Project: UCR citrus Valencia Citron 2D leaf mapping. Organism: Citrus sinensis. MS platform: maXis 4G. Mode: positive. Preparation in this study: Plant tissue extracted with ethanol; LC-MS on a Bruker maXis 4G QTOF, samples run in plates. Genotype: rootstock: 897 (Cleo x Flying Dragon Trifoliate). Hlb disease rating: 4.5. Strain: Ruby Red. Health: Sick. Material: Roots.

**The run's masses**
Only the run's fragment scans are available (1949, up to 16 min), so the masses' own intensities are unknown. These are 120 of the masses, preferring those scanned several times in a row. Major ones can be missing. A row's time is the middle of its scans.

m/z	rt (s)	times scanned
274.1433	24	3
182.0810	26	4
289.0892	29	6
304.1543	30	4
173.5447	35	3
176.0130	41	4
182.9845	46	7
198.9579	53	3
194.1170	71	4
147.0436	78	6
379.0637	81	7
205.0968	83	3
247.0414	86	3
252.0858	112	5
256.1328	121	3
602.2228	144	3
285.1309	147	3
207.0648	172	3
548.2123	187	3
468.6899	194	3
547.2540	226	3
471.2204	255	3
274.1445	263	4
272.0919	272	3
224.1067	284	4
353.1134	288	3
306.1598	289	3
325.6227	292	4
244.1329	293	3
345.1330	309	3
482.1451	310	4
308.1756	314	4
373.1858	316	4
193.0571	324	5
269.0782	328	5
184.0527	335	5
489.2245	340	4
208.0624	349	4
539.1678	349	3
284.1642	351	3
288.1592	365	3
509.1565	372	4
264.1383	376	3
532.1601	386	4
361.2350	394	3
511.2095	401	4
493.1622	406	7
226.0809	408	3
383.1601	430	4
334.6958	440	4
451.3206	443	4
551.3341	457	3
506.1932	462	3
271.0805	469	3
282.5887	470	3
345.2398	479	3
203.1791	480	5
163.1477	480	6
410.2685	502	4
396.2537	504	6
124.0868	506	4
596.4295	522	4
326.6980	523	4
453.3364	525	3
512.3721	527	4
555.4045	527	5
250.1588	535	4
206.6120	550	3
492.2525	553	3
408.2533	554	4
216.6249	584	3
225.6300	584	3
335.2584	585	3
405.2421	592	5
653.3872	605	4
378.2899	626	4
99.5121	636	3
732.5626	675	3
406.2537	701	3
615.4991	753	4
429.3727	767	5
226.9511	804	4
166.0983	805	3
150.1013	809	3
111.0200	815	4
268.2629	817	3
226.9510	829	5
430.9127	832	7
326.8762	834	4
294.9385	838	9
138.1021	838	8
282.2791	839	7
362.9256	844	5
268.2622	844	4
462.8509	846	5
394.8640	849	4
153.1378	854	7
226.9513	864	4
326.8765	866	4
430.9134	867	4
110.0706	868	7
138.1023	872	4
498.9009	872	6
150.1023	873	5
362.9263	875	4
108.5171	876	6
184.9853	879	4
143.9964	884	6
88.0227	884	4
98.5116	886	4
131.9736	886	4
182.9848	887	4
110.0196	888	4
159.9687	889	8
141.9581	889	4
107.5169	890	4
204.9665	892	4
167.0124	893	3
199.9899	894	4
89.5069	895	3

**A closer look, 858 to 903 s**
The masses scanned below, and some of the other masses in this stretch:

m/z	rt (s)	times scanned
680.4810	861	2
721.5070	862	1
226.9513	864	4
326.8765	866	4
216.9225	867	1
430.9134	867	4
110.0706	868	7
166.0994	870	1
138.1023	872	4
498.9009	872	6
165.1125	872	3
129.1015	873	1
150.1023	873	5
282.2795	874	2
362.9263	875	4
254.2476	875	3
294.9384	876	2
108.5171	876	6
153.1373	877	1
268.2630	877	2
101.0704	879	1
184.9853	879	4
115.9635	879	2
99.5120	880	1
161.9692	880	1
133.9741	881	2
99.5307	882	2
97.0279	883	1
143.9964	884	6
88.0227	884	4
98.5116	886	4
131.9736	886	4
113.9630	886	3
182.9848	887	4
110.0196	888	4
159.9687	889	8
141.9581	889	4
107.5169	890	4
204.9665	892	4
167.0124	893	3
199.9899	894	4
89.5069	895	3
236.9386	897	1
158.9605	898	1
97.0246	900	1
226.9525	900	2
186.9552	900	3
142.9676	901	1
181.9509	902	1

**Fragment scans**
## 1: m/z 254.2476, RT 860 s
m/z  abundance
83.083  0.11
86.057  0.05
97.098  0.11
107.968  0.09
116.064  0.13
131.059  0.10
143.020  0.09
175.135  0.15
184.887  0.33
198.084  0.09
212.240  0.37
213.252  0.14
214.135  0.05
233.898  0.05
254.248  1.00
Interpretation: Best ion formula, uncertain: C16H32NO+. This scan alone may not settle the call.

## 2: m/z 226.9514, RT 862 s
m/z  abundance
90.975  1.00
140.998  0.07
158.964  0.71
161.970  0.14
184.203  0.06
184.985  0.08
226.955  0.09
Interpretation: Reads as salt cluster ion. Confidence 0.80.

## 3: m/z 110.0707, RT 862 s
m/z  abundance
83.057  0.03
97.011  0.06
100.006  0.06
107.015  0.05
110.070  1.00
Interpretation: Ion formula C5H8N3+; adduct and structure open. This scan alone may not settle the call.

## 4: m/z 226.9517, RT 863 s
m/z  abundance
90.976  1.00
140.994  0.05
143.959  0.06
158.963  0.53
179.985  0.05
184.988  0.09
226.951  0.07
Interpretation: Reads as salt cluster ion. Confidence 0.80.

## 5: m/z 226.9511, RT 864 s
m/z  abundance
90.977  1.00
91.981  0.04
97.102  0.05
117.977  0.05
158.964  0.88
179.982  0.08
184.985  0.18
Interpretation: Reads as salt cluster ion. Confidence 0.80.

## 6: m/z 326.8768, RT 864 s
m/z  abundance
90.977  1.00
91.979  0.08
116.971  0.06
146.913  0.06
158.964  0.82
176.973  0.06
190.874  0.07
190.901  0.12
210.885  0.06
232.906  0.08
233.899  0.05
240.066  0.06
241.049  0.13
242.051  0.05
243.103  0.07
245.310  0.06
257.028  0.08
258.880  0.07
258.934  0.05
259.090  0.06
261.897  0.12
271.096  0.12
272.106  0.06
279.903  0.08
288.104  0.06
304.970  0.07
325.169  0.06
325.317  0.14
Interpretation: Reads as inorganic or metal-containing ion. This scan alone may not settle the call. Confidence 0.75.

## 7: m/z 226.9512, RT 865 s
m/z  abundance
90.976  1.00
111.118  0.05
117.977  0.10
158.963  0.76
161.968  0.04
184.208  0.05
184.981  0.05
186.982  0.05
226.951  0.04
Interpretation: Reads as salt cluster ion. Confidence 0.80.

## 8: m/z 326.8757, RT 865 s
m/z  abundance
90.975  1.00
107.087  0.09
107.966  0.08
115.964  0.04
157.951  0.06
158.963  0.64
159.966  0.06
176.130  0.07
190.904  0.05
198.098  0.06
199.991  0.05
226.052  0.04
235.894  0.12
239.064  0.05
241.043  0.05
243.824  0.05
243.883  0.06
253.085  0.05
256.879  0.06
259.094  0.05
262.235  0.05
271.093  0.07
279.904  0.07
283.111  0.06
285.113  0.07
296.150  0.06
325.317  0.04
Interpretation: Reads as inorganic or metal-containing ion. This scan alone may not settle the call. Confidence 0.74.

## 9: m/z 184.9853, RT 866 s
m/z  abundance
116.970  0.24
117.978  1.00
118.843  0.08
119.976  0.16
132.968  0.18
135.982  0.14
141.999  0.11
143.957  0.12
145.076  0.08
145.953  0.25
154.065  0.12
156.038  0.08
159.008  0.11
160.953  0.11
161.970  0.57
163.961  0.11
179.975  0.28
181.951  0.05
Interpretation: Reads as inorganic or metal-containing ion. Confidence 0.80.

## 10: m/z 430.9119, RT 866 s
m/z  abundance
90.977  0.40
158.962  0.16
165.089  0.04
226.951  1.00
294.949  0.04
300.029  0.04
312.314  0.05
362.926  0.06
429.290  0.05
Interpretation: Reads as salt cluster ion. Confidence 0.80.

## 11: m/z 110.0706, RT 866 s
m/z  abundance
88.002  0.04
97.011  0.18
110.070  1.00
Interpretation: Ion formula C5H8N3+; adduct and structure open. This scan alone may not settle the call.

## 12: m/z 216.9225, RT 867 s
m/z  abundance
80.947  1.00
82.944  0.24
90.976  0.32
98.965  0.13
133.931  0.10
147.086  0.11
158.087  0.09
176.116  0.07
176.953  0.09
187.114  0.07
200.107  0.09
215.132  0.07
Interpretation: Reads as salt cluster ion (C2O2ClF3Na3+). Confidence 0.97.

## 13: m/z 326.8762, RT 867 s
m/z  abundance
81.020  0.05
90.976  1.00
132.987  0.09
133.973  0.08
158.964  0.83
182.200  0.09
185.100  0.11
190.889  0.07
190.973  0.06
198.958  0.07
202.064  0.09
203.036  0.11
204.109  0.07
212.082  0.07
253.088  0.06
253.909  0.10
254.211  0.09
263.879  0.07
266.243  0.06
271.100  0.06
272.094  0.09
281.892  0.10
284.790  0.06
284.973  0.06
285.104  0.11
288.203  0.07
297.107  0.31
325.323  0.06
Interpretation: Reads as inorganic or metal-containing ion. This scan alone may not settle the call. Confidence 0.76.

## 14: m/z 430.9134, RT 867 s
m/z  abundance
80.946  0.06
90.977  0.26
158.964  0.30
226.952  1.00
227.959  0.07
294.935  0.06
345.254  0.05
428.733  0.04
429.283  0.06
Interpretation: Reads as salt cluster ion. Confidence 0.80.

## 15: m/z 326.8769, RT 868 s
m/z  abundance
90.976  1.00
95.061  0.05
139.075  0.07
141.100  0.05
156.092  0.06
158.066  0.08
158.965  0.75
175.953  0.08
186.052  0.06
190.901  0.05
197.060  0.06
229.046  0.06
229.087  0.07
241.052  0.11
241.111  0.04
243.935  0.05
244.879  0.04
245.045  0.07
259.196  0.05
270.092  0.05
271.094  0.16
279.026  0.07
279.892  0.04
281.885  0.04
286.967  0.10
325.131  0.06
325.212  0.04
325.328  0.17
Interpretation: Reads as inorganic or metal-containing ion. This scan alone may not settle the call. Confidence 0.77.

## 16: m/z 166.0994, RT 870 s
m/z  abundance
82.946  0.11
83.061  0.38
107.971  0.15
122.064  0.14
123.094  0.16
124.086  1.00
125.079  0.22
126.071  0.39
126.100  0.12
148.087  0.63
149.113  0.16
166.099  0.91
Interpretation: Mass differences fit HNCO to 123.094. Small ions: 83.061 C4H7N2+.

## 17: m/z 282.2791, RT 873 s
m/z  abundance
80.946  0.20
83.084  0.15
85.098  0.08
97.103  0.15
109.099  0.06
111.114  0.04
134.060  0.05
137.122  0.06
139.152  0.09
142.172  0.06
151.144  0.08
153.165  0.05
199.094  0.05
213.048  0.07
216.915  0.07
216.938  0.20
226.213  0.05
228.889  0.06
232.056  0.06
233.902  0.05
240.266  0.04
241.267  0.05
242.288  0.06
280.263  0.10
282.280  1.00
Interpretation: Best ion formula, uncertain: C18H36NO+.

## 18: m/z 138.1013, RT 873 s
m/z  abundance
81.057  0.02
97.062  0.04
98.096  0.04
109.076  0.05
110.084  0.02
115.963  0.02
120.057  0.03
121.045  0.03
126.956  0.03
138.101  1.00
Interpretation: Ion C7H12N3+, likely [M+H]+ of C7H11N3; structure open. This scan alone may not settle the call. Confidence 0.80.
Annotated peaks:
  98.096: C6H12N+
  109.076: C6H9N2+
  138.101: C7H12N3+ precursor
Chance of each structure for C7H11N3 [M+H]+:
  3,4,5,6,7,8-hexahydropyrido[4,3-c]pyridazine, C1CC2=C(CCNC2)N=N1 0.21
  N,2,5-trimethyl-4-methylidenepyrazol-3-imine, C=C1C(C)=NN(C)C1=NC 0.06
  N,3,5-trimethylpyrazin-2-amine, CNc1ncc(C)nc1C 0.05
  other 0.68

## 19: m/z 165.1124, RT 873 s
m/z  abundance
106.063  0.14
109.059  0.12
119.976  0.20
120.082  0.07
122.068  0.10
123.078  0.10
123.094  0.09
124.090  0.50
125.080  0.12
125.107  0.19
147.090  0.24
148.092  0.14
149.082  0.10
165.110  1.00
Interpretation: Small ions: 120.082 C8H10N+.

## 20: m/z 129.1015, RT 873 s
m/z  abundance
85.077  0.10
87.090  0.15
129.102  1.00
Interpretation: Ion formula C6H13N2O+; adduct and structure open. This scan alone may not settle the call.

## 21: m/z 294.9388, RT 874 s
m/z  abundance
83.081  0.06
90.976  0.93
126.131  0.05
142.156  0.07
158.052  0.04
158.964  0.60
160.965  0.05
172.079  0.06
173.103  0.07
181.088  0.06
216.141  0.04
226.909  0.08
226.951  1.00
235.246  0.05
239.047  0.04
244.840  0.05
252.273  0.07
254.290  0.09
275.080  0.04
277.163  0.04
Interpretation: Reads as salt cluster ion. Confidence 0.97.

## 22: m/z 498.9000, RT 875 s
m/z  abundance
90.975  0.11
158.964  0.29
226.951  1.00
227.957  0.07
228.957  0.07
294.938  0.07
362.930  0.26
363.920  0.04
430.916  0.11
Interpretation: Reads as salt cluster ion. Confidence 0.80.

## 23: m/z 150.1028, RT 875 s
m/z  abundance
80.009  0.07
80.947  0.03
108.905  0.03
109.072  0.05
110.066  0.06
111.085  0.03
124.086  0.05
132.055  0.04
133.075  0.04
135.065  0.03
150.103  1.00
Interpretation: Ion formula C8H12N3+; adduct and structure open. This scan alone may not settle the call.

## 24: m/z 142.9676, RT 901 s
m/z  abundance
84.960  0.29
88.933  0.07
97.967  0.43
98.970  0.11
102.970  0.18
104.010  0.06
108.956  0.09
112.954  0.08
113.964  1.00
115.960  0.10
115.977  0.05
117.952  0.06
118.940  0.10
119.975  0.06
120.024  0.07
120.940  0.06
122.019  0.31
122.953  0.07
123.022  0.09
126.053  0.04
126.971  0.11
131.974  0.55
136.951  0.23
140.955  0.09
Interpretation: Reads as inorganic or metal-containing ion. Confidence 0.80.

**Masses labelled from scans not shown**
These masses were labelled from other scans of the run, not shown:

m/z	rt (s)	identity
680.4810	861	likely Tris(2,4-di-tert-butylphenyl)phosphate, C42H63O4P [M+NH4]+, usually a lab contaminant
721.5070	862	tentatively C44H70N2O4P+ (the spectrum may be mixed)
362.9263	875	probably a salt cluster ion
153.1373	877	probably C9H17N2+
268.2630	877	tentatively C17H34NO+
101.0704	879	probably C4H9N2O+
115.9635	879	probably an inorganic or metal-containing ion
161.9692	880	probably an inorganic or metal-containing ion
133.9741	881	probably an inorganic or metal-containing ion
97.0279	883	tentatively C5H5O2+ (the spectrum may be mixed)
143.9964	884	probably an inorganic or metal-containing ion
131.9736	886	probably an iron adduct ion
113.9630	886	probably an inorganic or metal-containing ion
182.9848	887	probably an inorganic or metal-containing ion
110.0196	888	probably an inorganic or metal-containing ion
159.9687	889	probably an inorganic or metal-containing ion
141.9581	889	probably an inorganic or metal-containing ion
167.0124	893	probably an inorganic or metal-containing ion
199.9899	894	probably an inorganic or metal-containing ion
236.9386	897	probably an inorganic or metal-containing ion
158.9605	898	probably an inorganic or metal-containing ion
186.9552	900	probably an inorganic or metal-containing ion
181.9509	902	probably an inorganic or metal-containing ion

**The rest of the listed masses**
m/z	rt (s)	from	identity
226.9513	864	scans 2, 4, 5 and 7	probably a salt cluster ion
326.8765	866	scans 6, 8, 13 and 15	probably an inorganic or metal-containing ion
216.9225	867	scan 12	probably a salt cluster ion
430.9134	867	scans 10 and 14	probably a salt cluster ion
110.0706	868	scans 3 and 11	probably C5H8N3+
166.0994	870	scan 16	unassigned
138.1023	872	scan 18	probably C7H11N3 [M+H]+
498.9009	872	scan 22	probably a salt cluster ion
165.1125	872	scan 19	unassigned
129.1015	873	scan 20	probably C6H13N2O+
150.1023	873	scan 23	probably C8H12N3+
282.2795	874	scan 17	tentatively C18H36NO+
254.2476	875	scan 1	tentatively C16H32NO+
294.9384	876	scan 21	probably a salt cluster ion
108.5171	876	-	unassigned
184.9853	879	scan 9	probably an inorganic or metal-containing ion
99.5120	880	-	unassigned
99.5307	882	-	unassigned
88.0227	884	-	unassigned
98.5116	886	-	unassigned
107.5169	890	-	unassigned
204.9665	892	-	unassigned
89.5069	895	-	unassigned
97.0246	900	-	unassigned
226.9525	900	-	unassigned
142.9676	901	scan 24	probably an inorganic or metal-containing ion